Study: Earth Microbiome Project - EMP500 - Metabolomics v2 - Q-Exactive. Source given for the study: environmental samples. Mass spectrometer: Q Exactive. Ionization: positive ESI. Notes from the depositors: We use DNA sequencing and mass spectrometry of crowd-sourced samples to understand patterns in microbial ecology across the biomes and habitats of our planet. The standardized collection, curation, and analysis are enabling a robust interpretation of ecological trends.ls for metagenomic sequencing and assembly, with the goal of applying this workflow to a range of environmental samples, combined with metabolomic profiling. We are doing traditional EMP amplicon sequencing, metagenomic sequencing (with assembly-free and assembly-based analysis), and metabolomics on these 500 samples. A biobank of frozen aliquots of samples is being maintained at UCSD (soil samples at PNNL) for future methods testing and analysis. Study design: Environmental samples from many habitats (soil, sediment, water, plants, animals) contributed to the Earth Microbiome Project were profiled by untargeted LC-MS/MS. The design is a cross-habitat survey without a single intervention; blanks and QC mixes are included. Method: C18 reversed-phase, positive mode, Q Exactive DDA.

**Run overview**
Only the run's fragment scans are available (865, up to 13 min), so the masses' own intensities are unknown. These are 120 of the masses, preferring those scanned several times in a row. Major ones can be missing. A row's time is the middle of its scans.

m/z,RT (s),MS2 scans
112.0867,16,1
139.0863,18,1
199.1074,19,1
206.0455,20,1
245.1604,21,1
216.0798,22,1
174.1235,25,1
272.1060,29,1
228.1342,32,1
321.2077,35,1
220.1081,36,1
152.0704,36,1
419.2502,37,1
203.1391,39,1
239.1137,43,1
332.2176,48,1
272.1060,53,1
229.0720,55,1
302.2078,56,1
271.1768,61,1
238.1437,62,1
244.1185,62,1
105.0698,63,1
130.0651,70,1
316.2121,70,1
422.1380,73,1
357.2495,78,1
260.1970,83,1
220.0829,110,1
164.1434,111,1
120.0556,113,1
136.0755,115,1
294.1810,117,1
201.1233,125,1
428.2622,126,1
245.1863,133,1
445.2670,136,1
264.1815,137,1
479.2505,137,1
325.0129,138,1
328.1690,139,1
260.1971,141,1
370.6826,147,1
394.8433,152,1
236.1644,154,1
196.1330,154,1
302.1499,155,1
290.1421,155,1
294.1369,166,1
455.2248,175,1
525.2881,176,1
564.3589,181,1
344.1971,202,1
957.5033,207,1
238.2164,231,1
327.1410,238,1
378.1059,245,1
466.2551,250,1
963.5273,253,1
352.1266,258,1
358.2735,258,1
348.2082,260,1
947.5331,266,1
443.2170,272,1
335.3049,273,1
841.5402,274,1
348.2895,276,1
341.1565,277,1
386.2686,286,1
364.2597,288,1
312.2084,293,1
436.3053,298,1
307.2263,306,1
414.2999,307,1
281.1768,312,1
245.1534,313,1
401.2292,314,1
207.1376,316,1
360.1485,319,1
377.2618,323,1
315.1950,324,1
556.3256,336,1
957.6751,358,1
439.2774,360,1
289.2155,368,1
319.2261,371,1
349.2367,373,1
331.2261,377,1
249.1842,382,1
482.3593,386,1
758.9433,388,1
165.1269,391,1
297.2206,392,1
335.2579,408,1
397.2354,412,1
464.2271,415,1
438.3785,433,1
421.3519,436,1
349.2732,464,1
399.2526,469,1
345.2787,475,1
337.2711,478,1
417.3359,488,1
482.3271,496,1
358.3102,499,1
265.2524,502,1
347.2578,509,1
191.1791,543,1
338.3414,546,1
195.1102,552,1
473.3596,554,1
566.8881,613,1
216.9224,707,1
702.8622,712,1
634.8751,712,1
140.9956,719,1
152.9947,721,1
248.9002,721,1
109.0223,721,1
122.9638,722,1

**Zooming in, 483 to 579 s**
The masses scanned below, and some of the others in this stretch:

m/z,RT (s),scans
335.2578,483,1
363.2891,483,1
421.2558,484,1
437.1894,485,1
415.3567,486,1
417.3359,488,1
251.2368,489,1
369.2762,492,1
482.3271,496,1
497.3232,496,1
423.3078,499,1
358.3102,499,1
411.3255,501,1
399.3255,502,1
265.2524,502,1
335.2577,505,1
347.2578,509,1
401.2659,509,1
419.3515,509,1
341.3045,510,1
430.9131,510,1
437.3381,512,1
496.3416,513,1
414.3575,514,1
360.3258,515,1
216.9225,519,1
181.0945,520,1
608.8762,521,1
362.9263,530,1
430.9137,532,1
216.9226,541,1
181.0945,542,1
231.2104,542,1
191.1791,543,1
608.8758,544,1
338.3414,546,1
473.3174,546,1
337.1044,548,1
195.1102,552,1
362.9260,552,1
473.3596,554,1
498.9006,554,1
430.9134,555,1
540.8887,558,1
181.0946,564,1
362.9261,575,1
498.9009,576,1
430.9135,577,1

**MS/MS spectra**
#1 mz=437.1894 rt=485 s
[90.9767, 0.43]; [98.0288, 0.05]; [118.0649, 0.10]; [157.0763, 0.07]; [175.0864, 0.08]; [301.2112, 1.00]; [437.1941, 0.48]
Small ions: 157.0763 C10H9N2+, 118.0649 C8H8N+.

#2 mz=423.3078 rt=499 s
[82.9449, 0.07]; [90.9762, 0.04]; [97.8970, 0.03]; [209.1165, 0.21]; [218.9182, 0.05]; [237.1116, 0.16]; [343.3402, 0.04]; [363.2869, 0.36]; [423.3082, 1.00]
Tentative composition C23H44NaO5+.
Fragment ions: 423.3082 = C23H44NaO5+ (precursor) | 363.2869 = C21H40NaO3+ (loss of C2H4O2) | 209.1165 = C12H17O3+

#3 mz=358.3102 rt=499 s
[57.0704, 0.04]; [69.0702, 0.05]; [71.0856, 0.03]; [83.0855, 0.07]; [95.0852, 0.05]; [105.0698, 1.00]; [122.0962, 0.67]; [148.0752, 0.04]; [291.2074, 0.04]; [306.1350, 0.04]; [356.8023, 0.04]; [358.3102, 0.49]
C24H40NO+; most likely C24H39NO as [M+H]+. No structure assigned.
Fragment ions: 358.3102 = C24H40NO+ (precursor) | 148.0752 = C9H10NO+ | 122.0962 = C8H12N+ | 105.0698 = C8H9+ | 95.0852 = C7H11+ | 83.0855 = C6H11+ | 69.0702 = C5H9+

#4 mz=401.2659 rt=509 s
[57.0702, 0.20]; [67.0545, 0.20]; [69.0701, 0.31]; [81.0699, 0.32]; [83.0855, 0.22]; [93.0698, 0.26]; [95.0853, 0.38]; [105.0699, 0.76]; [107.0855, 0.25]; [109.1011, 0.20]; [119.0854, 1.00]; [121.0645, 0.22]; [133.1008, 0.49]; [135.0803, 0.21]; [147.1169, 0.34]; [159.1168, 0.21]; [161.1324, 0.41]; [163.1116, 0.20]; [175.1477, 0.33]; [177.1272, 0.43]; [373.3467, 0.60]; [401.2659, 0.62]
C23H38NaO4+; most likely C23H38O4 as [M+Na]+. No structure assigned.
Fragment ions: 401.2659 = C23H38NaO4+ (precursor) | 177.1272 = C12H17O+ | 175.1477 = C13H19+ | 163.1116 = C11H15O+ | 161.1324 = C12H17+ | 159.1168 = C12H15+ | 147.1169 = C11H15+ | 135.0803 = C9H11O+ | 133.1008 = C10H13+ | 121.0645 = C8H9O+ | 119.0854 = C9H11+ | 109.1011 = C8H13+ | 107.0855 = C8H11+ | 105.0699 = C8H9+ | 95.0853 = C7H11+ | 93.0698 = C7H9+ | 83.0855 = C6H11+ | 81.0699 = C6H9+ | 69.0701 = C5H9+ | 67.0545 = C5H7+ | 57.0702 = C4H9+

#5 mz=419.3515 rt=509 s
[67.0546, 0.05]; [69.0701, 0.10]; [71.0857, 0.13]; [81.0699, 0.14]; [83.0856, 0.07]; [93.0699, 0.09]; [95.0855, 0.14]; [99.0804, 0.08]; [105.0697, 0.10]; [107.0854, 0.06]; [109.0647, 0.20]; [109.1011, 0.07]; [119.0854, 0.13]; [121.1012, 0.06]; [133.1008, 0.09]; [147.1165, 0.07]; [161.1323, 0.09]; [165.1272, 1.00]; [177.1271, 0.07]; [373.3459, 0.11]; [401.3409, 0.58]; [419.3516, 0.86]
Ion formula C27H47O3+; adduct and structure open.
Fragment ions: 419.3516 = C27H47O3+ (precursor) | 401.3409 = C27H45O2+ (loss of H2O) | 373.3459 = C26H45O+ (loss of CH2O2) | 177.1271 = C12H17O+ | 165.1272 = C11H17O+ | 161.1323 = C12H17+ | 147.1165 = C11H15+ | 133.1008 = C10H13+ | 121.1012 = C9H13+ | 119.0854 = C9H11+ | 109.1011 = C8H13+ | 109.0647 = C7H9O+ | 107.0854 = C8H11+ | 105.0697 = C8H9+ | 99.0804 = C6H11O+ | 95.0855 = C7H11+ | 93.0699 = C7H9+ | 83.0856 = C6H11+ | 81.0699 = C6H9+ | 71.0857 = C5H11+ | 69.0701 = C5H9+ | 67.0546 = C5H7+

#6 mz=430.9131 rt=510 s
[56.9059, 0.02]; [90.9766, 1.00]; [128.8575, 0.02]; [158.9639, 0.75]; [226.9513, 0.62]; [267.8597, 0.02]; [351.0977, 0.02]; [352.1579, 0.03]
Likely salt cluster ion.

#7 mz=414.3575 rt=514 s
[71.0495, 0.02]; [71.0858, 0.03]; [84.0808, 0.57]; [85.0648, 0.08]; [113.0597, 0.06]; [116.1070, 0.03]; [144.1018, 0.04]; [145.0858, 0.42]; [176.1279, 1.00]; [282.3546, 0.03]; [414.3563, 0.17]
Tentative composition C24H48NO4+.
Fragment ions: 414.3563 = C24H48NO4+ (precursor) | 176.1279 = C8H18NO3+ | 145.0858 = C7H13O3+ | 144.1018 = C7H14NO2+ | 113.0597 = C6H9O2+ | 85.0648 = C5H9O+ | 84.0808 = C5H10N+

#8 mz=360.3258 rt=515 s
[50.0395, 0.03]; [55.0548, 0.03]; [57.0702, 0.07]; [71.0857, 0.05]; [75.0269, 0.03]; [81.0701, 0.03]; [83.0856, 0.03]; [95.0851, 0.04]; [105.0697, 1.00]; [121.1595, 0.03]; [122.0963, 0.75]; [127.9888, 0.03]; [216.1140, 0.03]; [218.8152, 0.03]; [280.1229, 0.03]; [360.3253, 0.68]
C24H42NO+; most likely C24H41NO as [M+H]+. No structure assigned. Likely class: Fatty Acyls.
Fragment ions: 360.3253 = C24H42NO+ (precursor) | 122.0963 = C8H12N+ | 105.0697 = C8H9+ | 71.0857 = C5H11+ | 57.0702 = C4H9+

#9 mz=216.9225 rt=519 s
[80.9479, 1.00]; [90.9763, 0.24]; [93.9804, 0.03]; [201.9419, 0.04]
Likely inorganic or metal-containing ion.

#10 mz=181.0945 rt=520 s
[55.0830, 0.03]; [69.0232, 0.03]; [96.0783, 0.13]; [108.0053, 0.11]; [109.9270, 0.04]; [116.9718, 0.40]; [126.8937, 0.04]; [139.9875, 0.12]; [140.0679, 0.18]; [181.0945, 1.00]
Tentative composition C7H14N2NaO2+.

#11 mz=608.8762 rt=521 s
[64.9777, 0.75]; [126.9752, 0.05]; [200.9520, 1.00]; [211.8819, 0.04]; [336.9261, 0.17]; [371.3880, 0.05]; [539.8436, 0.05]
Likely inorganic or metal-containing ion.

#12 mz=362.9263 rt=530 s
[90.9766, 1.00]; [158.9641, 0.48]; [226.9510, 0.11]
Likely salt cluster ion.

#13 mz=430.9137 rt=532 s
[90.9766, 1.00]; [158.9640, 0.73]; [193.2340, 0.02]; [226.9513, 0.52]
Likely salt cluster ion.

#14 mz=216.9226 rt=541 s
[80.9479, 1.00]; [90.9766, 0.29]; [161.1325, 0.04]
Reads as salt cluster ion (C2O2ClF3Na3+). This scan alone may not settle the call.

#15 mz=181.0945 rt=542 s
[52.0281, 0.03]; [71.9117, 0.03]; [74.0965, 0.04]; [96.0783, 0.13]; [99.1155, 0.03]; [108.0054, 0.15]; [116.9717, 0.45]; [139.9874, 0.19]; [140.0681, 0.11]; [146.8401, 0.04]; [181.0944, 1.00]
Tentative composition C7H14N2NaO2+.

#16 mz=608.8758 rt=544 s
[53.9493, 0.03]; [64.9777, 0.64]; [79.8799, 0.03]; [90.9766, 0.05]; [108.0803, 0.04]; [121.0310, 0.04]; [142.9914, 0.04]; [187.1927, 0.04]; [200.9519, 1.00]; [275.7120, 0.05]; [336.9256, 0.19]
Likely inorganic or metal-containing ion.

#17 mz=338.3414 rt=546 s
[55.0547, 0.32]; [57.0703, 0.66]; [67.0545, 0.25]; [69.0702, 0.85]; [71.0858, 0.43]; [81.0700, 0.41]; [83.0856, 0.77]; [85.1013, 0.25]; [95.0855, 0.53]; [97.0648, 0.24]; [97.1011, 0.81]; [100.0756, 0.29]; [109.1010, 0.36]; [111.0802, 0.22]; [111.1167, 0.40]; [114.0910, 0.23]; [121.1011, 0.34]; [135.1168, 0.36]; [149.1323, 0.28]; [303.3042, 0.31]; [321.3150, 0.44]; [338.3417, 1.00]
C22H44NO+; most likely C22H43NO as [M+H]+. No structure assigned. Likely class: Fatty Acyls.
Fragment ions: 338.3417 = C22H44NO+ (precursor) | 321.3150 = C22H41O+ (loss of NH3) | 303.3042 = C22H39+ (loss of H2O + NH3) | 149.1323 = C11H17+ | 135.1168 = C10H15+ | 121.1011 = C9H13+ | 114.0910 = C6H12NO+ | 111.1167 = C8H15+ | 111.0802 = C7H11O+ | 109.1010 = C8H13+ | 100.0756 = C5H10NO+ | 97.1011 = C7H13+ | 97.0648 = C6H9O+ | 95.0855 = C7H11+ | 85.1013 = C6H13+ | 83.0856 = C6H11+ | 81.0700 = C6H9+ | 71.0858 = C5H11+ | 69.0702 = C5H9+ | 67.0545 = C5H7+ | 57.0703 = C4H9+ | 55.0547 = C4H7+

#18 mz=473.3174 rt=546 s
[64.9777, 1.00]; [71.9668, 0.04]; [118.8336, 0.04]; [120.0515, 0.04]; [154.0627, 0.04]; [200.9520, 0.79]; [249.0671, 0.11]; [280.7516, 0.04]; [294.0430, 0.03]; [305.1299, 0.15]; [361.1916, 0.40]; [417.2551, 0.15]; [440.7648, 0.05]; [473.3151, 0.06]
Tentative composition C29H46O3P+.
Structure candidates for C29H45O3P [M+H]+, most likely first: bis(2,4-ditert-butylphenyl) methyl phosphite, COP(Oc1ccc(C(C)(C)C)cc1C(C)(C)C)Oc1ccc(C(C)(C)C)cc1C(C)(C)C, p=0.09 | CC(C)(C)c1ccc(OP(C)(=O)Oc2ccc(C(C)(C)C)cc2C(C)(C)C)c(C(C)(C)C)c1, p=0.08 | other, p=0.83
Fragment ions: 473.3151 = C29H46O3P+ (precursor) | 417.2551 = C25H38O3P+ (loss of C4H8) | 361.1916 = C21H30O3P+ | 305.1299 = C17H22O3P+ | 249.0671 = C13H14O3P+

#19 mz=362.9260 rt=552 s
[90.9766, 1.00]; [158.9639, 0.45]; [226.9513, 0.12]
Likely salt cluster ion.

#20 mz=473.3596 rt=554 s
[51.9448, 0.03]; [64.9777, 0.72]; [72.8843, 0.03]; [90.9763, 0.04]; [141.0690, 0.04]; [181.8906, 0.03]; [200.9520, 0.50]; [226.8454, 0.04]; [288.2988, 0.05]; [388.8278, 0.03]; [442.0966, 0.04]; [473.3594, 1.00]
Tentative composition C28H50NaO4+. Another ion of the same compound would help confirm this. Some main peaks are unassigned, so the spectrum may be mixed.

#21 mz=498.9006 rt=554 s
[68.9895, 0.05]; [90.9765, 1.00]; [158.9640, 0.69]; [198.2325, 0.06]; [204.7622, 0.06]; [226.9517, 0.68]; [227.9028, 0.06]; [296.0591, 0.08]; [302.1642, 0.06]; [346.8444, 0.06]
Likely salt cluster ion.

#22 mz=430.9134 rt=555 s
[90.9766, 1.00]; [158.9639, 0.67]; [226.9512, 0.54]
Likely salt cluster ion.

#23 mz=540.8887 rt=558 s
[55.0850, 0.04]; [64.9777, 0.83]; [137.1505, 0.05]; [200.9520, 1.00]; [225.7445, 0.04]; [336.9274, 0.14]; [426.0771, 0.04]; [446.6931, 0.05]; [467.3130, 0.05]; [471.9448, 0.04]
Likely inorganic or metal-containing ion.

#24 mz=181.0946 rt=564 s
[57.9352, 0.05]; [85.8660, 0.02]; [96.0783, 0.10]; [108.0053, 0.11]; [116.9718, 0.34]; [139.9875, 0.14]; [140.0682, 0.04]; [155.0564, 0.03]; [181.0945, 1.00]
Tentative composition C7H14N2NaO2+.

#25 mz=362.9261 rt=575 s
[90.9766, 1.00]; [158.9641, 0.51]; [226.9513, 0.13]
Likely salt cluster ion.

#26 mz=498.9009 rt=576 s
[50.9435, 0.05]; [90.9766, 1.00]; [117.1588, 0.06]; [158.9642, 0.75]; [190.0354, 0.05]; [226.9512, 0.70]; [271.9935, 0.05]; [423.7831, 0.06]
Likely salt cluster ion.

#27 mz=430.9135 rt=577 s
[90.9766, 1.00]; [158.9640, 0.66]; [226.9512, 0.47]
Likely salt cluster ion.

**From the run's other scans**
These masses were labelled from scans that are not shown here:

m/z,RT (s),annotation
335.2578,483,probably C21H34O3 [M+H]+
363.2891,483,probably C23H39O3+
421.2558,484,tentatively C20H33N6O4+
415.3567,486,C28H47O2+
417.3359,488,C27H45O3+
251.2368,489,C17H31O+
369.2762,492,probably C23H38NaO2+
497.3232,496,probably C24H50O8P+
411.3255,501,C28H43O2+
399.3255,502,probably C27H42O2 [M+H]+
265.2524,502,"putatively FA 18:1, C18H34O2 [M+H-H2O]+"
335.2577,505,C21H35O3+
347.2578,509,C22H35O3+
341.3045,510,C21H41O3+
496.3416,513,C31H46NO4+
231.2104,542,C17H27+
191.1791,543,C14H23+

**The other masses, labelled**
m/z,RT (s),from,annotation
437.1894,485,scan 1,unknown
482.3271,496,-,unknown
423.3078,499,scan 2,tentatively C23H44NaO5+
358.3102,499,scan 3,probably C24H39NO [M+H]+
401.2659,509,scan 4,probably C23H38O4 [M+Na]+
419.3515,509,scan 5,C27H47O3+
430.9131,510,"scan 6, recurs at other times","probably a salt cluster ion (perhaps background, or a peak's tail)"
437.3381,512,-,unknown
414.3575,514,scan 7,tentatively C24H48NO4+
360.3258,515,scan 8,probably C24H41NO [M+H]+
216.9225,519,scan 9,probably an inorganic or metal-containing ion
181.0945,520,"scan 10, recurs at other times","tentatively C7H14N2NaO2+ (perhaps background, or a peak's tail)"
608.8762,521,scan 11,probably an inorganic or metal-containing ion
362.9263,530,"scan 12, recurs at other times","probably a salt cluster ion (perhaps background, or a peak's tail)"
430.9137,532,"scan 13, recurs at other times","probably a salt cluster ion (perhaps background, or a peak's tail)"
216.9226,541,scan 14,probably a salt cluster ion
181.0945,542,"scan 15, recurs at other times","tentatively C7H14N2NaO2+ (perhaps background, or a peak's tail)"
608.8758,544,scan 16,probably an inorganic or metal-containing ion
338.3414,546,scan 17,probably C22H43NO [M+H]+
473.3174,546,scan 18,tentatively C29H46O3P+
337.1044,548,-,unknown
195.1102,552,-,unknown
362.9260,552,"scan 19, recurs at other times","probably a salt cluster ion (perhaps background, or a peak's tail)"
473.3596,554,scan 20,tentatively C28H50NaO4+ (the spectrum may be mixed)
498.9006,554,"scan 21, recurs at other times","probably a salt cluster ion (perhaps background, or a peak's tail)"
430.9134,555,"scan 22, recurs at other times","probably a salt cluster ion (perhaps background, or a peak's tail)"
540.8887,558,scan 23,probably an inorganic or metal-containing ion
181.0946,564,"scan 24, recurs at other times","tentatively C7H14N2NaO2+ (perhaps background, or a peak's tail)"
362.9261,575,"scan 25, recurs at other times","probably a salt cluster ion (perhaps background, or a peak's tail)"
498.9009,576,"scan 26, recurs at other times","probably a salt cluster ion (perhaps background, or a peak's tail)"
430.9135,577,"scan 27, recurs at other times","probably a salt cluster ion (perhaps background, or a peak's tail)"